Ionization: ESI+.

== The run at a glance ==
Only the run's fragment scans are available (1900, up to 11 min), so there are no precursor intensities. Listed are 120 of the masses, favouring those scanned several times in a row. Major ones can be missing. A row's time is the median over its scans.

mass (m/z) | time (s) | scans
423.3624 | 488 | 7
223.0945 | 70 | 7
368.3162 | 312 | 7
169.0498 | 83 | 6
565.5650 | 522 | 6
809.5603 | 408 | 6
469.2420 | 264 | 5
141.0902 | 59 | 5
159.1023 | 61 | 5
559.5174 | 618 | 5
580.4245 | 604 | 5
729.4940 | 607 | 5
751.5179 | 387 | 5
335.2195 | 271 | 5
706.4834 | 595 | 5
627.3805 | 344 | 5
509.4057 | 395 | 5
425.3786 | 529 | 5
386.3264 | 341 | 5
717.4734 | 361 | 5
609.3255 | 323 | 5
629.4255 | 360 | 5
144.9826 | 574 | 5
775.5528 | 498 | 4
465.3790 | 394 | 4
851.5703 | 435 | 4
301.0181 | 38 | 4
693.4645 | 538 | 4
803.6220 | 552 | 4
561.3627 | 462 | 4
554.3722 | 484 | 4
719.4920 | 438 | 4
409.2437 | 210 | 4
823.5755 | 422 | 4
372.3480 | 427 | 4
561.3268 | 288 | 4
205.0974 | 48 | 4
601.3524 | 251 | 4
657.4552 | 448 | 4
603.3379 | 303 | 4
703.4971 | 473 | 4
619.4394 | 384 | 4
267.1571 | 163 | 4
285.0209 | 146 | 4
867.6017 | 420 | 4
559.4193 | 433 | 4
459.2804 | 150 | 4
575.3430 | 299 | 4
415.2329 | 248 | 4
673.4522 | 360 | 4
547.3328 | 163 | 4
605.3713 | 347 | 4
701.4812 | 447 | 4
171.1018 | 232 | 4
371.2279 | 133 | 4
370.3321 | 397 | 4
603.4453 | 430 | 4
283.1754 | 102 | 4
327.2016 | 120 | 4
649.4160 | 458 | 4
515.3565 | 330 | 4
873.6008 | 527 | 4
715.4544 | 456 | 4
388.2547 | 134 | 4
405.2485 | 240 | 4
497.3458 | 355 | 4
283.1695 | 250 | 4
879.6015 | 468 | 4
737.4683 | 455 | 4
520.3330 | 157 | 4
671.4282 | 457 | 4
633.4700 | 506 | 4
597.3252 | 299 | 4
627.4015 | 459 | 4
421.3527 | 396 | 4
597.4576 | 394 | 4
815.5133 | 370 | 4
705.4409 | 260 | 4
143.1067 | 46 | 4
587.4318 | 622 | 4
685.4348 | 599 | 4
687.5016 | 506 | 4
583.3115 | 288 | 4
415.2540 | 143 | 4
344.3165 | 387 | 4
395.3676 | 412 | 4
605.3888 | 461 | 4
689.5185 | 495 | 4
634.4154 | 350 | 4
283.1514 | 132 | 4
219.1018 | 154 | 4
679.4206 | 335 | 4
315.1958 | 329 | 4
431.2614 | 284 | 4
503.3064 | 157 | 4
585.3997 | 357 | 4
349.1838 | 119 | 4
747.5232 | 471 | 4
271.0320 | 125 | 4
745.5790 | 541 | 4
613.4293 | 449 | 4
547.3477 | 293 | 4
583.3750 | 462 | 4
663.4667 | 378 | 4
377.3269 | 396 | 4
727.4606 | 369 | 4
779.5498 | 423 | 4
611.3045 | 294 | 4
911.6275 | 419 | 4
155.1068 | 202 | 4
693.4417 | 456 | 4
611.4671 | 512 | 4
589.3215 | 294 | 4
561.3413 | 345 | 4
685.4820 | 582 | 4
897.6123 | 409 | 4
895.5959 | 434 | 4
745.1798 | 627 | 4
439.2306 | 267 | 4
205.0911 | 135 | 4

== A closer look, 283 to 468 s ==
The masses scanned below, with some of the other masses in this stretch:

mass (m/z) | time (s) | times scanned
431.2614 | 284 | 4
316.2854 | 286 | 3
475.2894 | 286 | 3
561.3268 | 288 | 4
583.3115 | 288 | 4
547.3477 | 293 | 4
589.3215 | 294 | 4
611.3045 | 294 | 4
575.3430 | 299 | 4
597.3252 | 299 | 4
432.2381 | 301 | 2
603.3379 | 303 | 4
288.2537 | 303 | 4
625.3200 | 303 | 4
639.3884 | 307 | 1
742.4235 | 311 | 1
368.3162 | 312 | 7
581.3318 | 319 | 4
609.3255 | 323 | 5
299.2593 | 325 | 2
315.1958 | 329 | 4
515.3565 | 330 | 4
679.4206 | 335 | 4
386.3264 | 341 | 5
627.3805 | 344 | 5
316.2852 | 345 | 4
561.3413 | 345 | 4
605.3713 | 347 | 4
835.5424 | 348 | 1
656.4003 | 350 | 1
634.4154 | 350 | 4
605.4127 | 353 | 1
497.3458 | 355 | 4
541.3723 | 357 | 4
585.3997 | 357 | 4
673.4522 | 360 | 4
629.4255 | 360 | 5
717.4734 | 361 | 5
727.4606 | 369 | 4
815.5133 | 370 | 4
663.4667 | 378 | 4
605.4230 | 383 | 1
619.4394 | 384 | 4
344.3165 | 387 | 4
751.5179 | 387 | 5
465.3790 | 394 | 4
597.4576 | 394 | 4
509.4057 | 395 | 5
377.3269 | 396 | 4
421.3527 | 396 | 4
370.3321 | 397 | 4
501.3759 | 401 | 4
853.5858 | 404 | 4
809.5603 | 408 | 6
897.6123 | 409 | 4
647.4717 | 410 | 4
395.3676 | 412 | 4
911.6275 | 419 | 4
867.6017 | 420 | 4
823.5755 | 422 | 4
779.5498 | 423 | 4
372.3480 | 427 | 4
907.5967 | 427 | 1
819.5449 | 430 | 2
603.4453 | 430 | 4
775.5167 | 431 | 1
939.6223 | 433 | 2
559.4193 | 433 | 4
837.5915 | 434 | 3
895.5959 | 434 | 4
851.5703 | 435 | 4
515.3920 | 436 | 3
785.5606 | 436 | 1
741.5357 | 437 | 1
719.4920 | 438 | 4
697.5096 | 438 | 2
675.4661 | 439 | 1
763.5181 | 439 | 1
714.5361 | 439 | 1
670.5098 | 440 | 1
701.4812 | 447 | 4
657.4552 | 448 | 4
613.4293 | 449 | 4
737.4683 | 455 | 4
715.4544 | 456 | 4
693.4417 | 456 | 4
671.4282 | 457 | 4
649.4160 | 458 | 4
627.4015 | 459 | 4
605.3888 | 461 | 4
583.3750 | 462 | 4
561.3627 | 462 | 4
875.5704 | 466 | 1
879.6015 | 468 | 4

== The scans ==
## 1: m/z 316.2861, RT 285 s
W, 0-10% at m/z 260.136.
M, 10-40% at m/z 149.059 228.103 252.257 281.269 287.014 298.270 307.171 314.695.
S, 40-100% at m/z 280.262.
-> Ion formula probably C18H38NO3+. This scan alone may not settle the call.

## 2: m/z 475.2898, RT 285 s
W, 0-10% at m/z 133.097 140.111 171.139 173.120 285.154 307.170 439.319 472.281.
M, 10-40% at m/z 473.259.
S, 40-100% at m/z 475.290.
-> Fragments with one fitting formula: 171.139 C10H19O2+, 133.097 C5H13N2O2+. No formula scored well. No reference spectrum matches.

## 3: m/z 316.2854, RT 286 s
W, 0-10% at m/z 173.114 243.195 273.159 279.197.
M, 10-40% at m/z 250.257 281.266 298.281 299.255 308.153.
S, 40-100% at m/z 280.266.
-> Ion formula probably C18H38NO3+.

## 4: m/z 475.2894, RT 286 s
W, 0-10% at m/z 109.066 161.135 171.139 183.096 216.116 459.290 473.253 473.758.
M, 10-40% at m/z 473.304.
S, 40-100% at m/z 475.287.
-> Fragments with one fitting formula: 171.139 C10H19O2+, 109.066 C7H9O+. No formula scored well. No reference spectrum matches.

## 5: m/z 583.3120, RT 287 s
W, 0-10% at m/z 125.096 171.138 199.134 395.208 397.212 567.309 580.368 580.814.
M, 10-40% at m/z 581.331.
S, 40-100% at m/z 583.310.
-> Ion formula probably C28H48NaO11+. This ion alone may not settle the call.

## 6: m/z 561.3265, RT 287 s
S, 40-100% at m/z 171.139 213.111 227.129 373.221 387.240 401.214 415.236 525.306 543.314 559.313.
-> Ion formula C28H49O11+; adduct and structure open. This scan alone may not settle the call.

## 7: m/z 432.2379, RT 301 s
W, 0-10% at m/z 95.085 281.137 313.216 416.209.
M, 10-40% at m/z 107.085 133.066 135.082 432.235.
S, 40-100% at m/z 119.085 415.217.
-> Ion formula C24H34NO6+; adduct and structure open.
Peaks:
  432.235 C24H34NO6+ (precursor)
  416.209 C23H30NO6+
  313.216 C21H29O2+
  133.066 C9H9O+
  119.085 C9H11+
  107.085 C8H11+
  95.085 C7H11+

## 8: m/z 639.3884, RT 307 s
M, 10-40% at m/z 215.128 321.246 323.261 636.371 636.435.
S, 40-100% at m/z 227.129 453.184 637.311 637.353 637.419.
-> No formula scored well. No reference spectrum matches.

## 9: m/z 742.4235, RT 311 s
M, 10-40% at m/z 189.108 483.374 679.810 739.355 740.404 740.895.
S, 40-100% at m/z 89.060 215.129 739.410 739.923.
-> Fragments with one fitting formula: 89.060 C4H9O2+. Commonly read as 89.060 (polyethylene glycol unit), though other structures fit. No formula scored well. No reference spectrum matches.

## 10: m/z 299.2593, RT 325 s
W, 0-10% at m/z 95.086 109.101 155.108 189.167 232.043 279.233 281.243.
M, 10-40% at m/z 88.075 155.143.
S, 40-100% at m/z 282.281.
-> Ion formula C18H35O3+; adduct and structure open. This scan alone may not settle the call. Some main peaks are unassigned, so the spectrum may be mixed.

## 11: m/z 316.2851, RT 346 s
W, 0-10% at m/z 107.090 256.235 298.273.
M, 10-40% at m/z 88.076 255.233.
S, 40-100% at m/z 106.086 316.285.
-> Ion formula C18H38NO3+; adduct and structure open.
Peaks:
  316.285 C18H38NO3+ (precursor)
  255.233 C16H31O2+
  106.086 C4H12NO2+
  88.076 C4H10NO+

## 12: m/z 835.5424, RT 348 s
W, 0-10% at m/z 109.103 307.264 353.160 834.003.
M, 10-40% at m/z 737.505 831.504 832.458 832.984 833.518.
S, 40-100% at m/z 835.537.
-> No formula scored well. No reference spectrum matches.

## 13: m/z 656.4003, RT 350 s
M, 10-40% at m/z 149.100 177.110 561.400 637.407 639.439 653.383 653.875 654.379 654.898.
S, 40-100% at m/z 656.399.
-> No formula scored well. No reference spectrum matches.

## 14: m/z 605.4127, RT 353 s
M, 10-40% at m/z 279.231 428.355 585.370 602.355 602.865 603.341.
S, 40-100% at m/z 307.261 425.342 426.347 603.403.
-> No formula scored well. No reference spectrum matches.

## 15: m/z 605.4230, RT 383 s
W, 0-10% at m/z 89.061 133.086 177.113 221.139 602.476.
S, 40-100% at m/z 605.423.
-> [M+Na]+ of C30H62O10: Polidocanol, CCCCCCCCCCCCOCCOCCOCCOCCOCCOCCOCCOCCOCCO, or an isomer much like it. Class: Organooxygen compounds.
Peaks:
  605.423 C30H62NaO10+ (precursor)
  221.139 C10H21O5+
  177.113 C8H17O4+
  133.086 C6H13O3+
  89.061 C4H9O2+

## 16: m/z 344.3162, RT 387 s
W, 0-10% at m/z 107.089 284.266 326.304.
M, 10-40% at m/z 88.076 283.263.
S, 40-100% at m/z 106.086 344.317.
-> Ion formula C20H42NO3+; adduct and structure open.
Peaks:
  344.317 C20H42NO3+ (precursor)
  283.263 C18H35O2+
  106.086 C4H12NO2+
  88.076 C4H10NO+

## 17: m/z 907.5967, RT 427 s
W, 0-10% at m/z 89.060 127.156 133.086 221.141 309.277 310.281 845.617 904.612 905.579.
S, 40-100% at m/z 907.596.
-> Fragments with one fitting formula: 133.086 C6H13O3+, 89.060 C4H9O2+. Commonly read as 133.086 (polyethylene glycol unit), 89.060 (polyethylene glycol unit), though other structures fit. No formula scored well. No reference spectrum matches.

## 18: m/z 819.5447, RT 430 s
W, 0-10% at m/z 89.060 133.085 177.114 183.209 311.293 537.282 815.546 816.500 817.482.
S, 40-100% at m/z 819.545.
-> Fragments with one fitting formula: 89.060 C4H9O2+. Commonly read as 89.060 (polyethylene glycol unit), though other structures fit. No formula scored well. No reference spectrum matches.

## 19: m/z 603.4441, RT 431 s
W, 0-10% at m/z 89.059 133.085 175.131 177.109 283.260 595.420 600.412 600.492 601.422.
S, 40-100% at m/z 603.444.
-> Ion formula probably C31H64NaO9+. This ion alone may not settle the call.

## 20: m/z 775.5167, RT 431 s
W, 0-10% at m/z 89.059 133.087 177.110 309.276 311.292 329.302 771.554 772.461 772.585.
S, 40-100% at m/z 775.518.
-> Fragments with one fitting formula: 133.087 C6H13O3+, 89.059 C4H9O2+. Commonly read as 133.087 (polyethylene glycol unit), 89.059 (polyethylene glycol unit), though other structures fit. No formula scored well. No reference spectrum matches.

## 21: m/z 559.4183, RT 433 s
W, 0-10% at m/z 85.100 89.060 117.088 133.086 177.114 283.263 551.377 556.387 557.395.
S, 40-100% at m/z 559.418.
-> Ion formula probably C29H60NaO8+. This scan alone may not settle the call.

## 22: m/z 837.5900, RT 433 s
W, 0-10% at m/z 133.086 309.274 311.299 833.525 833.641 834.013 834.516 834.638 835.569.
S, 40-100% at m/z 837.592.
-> Fragments with one fitting formula: 133.086 C6H13O3+. Commonly read as 133.086 (polyethylene glycol unit), though other structures fit. No formula scored well. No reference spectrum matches.

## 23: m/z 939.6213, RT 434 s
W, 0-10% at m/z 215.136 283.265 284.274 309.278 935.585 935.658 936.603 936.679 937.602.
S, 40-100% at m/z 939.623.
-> Ion formula probably C46H92NaO17+. This scan alone may not settle the call.

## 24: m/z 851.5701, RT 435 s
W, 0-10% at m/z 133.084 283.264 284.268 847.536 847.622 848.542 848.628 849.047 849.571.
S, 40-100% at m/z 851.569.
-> Ion formula probably C42H84NaO15+. This ion alone may not settle the call.

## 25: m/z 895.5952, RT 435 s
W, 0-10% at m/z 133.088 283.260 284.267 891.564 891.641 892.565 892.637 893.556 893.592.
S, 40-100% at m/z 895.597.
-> Ion formula probably C44H88NaO16+. This ion alone may not settle the call.

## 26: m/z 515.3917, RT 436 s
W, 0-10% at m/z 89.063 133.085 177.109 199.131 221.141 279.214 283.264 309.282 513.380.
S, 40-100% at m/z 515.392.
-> Ion formula probably C27H56NaO7+. This scan alone may not settle the call.

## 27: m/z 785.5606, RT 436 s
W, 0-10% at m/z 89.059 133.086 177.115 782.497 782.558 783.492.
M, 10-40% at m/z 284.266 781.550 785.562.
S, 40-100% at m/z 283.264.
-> Tentatively CCCCCCCCCCCCCCCC(=O)OCCOCCOCCOCCOCCOCCOCCOCCOCCOCCOCCOCCO or a related isomer (C40H80O14, [M+H]+).
Peaks:
  785.562 C40H81O14+ (precursor)
  283.264 C18H35O2+
  133.086 C6H13O3+
  89.059 C4H9O2+

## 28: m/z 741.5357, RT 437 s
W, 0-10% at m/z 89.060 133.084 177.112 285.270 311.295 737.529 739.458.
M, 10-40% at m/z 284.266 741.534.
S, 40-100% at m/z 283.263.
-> Tentatively CCCCCCCCCCCCCCCC(=O)OCCOCCOCCOCCOCCOCCOCCOCCOCCOCCOCCO or a related isomer (C38H76O13, [M+H]+).
Peaks:
  741.534 C38H77O13+ (precursor)
  283.263 C18H35O2+
  177.112 C8H17O4+
  89.060 C4H9O2+

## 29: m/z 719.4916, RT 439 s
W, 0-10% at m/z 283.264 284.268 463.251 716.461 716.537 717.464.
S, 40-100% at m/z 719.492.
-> Ion formula probably C36H72NaO12+. This scan alone may not settle the call.

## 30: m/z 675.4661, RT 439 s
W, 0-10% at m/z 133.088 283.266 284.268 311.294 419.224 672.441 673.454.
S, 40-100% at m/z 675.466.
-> Ion formula probably C34H68NaO11+.

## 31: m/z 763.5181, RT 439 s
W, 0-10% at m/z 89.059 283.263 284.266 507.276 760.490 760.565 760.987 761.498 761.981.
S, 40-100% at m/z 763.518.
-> Appears at about the same time as scan 28, and the two masses fit one molecule, C38H76O13, as [M+H]+ there and [M+Na]+ here. So this ion is probably C38H76NaO13+.

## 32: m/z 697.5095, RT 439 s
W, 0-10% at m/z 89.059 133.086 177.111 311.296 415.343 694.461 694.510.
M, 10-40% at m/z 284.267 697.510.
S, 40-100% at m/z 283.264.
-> Ion formula probably C36H73O12+. This ion alone may not settle the call.
Peaks:
  697.510 C36H73O12+ (precursor)
  311.296 C20H39O2+
  283.264 C18H35O2+
  133.086 C6H13O3+
  89.059 C4H9O2+

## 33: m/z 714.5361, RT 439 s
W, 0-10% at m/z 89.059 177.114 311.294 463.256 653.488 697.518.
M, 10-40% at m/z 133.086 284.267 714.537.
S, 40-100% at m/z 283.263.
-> Likely CCCCCCCCCCCCCCCC(=O)OCCOCCOCCOCCOCCOCCOCCOCCOCCOCCO or a close isomer (C36H72O12, [M+NH4]+).
Peaks:
  714.537 C36H76NO12+ (precursor)
  311.294 C20H39O2+
  283.263 C18H35O2+
  133.086 C6H13O3+
  89.059 C4H9O2+

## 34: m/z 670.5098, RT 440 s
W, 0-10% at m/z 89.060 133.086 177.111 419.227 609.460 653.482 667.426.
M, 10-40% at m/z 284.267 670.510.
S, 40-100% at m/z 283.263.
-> Likely CCCCCCCCCCCCCCCC(=O)OCCOCCOCCOCCOCCOCCOCCOCCOCCO or a close isomer (C34H68O11, [M+NH4]+).
Peaks:
  670.510 C34H72NO11+ (precursor)
  653.482 C34H69O11+
  283.263 C18H35O2+
  177.111 C8H17O4+
  133.086 C6H13O3+
  89.060 C4H9O2+

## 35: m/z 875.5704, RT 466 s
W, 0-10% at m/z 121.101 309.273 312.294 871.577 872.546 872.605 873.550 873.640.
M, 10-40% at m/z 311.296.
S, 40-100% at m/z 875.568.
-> Fragments with one fitting formula: 121.101 C9H13+. No formula scored well. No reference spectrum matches.

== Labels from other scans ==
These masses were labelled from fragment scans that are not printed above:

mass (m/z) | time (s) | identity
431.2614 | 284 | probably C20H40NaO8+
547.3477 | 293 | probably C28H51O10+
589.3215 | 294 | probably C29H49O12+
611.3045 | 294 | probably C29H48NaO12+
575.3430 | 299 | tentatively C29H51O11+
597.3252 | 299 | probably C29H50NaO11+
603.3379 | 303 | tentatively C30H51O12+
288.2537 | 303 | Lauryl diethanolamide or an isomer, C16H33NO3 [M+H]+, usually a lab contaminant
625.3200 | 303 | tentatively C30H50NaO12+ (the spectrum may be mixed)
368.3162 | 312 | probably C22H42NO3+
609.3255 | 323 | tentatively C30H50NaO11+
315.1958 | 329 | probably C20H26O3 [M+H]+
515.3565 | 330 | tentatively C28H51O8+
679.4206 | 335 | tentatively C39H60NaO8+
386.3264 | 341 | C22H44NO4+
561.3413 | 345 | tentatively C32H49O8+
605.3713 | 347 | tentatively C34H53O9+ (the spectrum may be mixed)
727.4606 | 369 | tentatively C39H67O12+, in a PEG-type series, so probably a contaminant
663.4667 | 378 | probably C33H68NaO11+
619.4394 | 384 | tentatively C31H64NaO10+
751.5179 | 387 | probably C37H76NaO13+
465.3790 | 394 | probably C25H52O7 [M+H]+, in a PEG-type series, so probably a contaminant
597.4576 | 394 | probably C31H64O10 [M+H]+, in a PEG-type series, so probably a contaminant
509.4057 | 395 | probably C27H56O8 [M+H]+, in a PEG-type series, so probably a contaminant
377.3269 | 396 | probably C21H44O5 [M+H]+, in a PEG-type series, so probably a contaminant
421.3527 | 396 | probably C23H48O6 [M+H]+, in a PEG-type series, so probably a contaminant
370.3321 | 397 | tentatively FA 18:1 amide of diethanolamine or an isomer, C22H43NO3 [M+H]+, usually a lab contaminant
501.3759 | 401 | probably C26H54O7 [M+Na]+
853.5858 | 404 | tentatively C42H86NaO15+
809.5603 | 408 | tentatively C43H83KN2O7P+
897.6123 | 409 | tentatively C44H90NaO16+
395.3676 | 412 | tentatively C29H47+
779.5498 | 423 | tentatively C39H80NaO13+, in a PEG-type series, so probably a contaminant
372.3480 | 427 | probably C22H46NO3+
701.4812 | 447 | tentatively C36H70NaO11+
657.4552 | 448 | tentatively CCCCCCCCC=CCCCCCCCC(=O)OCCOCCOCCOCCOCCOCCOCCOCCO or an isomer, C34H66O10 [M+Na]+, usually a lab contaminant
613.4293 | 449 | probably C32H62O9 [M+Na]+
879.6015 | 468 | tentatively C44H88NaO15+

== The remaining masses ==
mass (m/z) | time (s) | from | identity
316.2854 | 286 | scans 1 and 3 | tentatively C18H38NO3+
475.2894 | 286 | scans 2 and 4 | unknown
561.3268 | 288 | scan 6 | probably C28H49O11+
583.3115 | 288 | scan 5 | tentatively C28H48NaO11+
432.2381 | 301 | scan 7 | C24H34NO6+
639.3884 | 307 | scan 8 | unknown
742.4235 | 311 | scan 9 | unknown
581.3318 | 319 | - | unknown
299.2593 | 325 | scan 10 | probably C18H35O3+ (the spectrum may be mixed)
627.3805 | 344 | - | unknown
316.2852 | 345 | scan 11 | C18H38NO3+
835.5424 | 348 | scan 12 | unknown
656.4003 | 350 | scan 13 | unknown
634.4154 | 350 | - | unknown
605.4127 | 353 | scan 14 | unknown
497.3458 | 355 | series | likely an ethoxylated polymer, one of a series 44.026 Da apart in neutral mass
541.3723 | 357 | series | likely an ethoxylated polymer, one of a series 44.026 Da apart in neutral mass
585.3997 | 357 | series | likely an ethoxylated polymer, one of a series 44.026 Da apart in neutral mass
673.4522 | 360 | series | likely an ethoxylated polymer, one of a series 44.026 Da apart in neutral mass
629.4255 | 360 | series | likely an ethoxylated polymer, one of a series 44.026 Da apart in neutral mass
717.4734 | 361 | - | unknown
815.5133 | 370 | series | likely an ethoxylated polymer, one of a series 44.026 Da apart in neutral mass
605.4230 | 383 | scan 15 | Polidocanol or an isomer, C30H62O10 [M+Na]+, usually a lab contaminant
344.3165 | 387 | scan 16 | C20H42NO3+
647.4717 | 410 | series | likely an ethoxylated polymer, one of a series 44.026 Da apart in neutral mass
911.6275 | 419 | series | likely an ethoxylated polymer, one of a series 44.026 Da apart in neutral mass
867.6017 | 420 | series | likely an ethoxylated polymer, one of a series 44.026 Da apart in neutral mass
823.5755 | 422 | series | likely an ethoxylated polymer, one of a series 44.026 Da apart in neutral mass
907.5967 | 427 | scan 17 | unknown
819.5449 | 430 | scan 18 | unknown
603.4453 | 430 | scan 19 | tentatively C31H64NaO9+, in a PEG-type series, so probably a contaminant
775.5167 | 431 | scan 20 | unknown
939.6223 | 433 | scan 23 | tentatively C46H92NaO17+, in a PEG-type series, so probably a contaminant
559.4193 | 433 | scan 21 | tentatively C29H60NaO8+, in a PEG-type series, so probably a contaminant
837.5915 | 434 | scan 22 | unknown
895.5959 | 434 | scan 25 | tentatively C44H88NaO16+, in a PEG-type series, so probably a contaminant
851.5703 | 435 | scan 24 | tentatively C42H84NaO15+, in a PEG-type series, so probably a contaminant
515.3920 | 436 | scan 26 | tentatively C27H56NaO7+, in a PEG-type series, so probably a contaminant
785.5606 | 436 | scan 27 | tentatively CCCCCCCCCCCCCCCC(=O)OCCOCCOCCOCCOCCOCCOCCOCCOCCOCCOCCOCCO or an isomer, C40H80O14 [M+H]+, usually a lab contaminant
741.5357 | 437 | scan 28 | tentatively CCCCCCCCCCCCCCCC(=O)OCCOCCOCCOCCOCCOCCOCCOCCOCCOCCOCCO or an isomer, C38H76O13 [M+H]+, usually a lab contaminant
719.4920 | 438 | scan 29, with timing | probably [M+Na]+ of the molecule that gives 714.5361 (C36H72O12), usually a lab contaminant
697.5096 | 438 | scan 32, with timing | probably [M+H]+ of the molecule that gives 714.5361 (C36H72O12), usually a lab contaminant
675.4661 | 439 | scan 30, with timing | probably [M+Na]+ of the molecule that gives 670.5098 (C34H68O11), usually a lab contaminant
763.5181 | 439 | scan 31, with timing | probably [M+Na]+ of the molecule that gives 741.5357 (C38H76O13), usually a lab contaminant
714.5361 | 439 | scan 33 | likely CCCCCCCCCCCCCCCC(=O)OCCOCCOCCOCCOCCOCCOCCOCCOCCOCCO or an isomer, C36H72O12 [M+NH4]+, usually a lab contaminant
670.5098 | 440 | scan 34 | likely CCCCCCCCCCCCCCCC(=O)OCCOCCOCCOCCOCCOCCOCCOCCOCCO or an isomer, C34H68O11 [M+NH4]+, usually a lab contaminant
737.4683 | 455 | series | likely an ethoxylated polymer, one of a series 44.026 Da apart in neutral mass
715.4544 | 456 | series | likely an ethoxylated polymer, one of a series 44.026 Da apart in neutral mass
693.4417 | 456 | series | likely an ethoxylated polymer, one of a series 44.026 Da apart in neutral mass
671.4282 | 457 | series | likely an ethoxylated polymer, one of a series 44.026 Da apart in neutral mass
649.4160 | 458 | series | likely an ethoxylated polymer, one of a series 44.026 Da apart in neutral mass
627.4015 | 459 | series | likely an ethoxylated polymer, one of a series 44.026 Da apart in neutral mass
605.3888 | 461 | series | likely an ethoxylated polymer, one of a series 44.026 Da apart in neutral mass
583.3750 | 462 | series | likely an ethoxylated polymer, one of a series 44.026 Da apart in neutral mass
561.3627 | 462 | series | likely an ethoxylated polymer, one of a series 44.026 Da apart in neutral mass
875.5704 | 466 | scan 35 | unknown

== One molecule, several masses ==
- At 437 s, 2 masses probably come from one molecule, tentatively CCCCCCCCCCCCCCCC(=O)OCCOCCOCCOCCOCCOCCOCCOCCOCCOCCOCCO or an isomer (C38H76O13), usually a lab contaminant: 741.5357 [M+H]+ and 763.5181 [M+Na]+.
- At 439 s, 3 masses probably come from one molecule, likely CCCCCCCCCCCCCCCC(=O)OCCOCCOCCOCCOCCOCCOCCOCCOCCOCCO or an isomer (C36H72O12), usually a lab contaminant: 714.5361 [M+NH4]+, 697.5096 [M+H]+ and 719.4920 [M+Na]+.
- At 440 s, 2 masses probably come from one molecule, likely CCCCCCCCCCCCCCCC(=O)OCCOCCOCCOCCOCCOCCOCCOCCOCCO or an isomer (C34H68O11), usually a lab contaminant: 670.5098 [M+NH4]+ and 675.4661 [M+Na]+.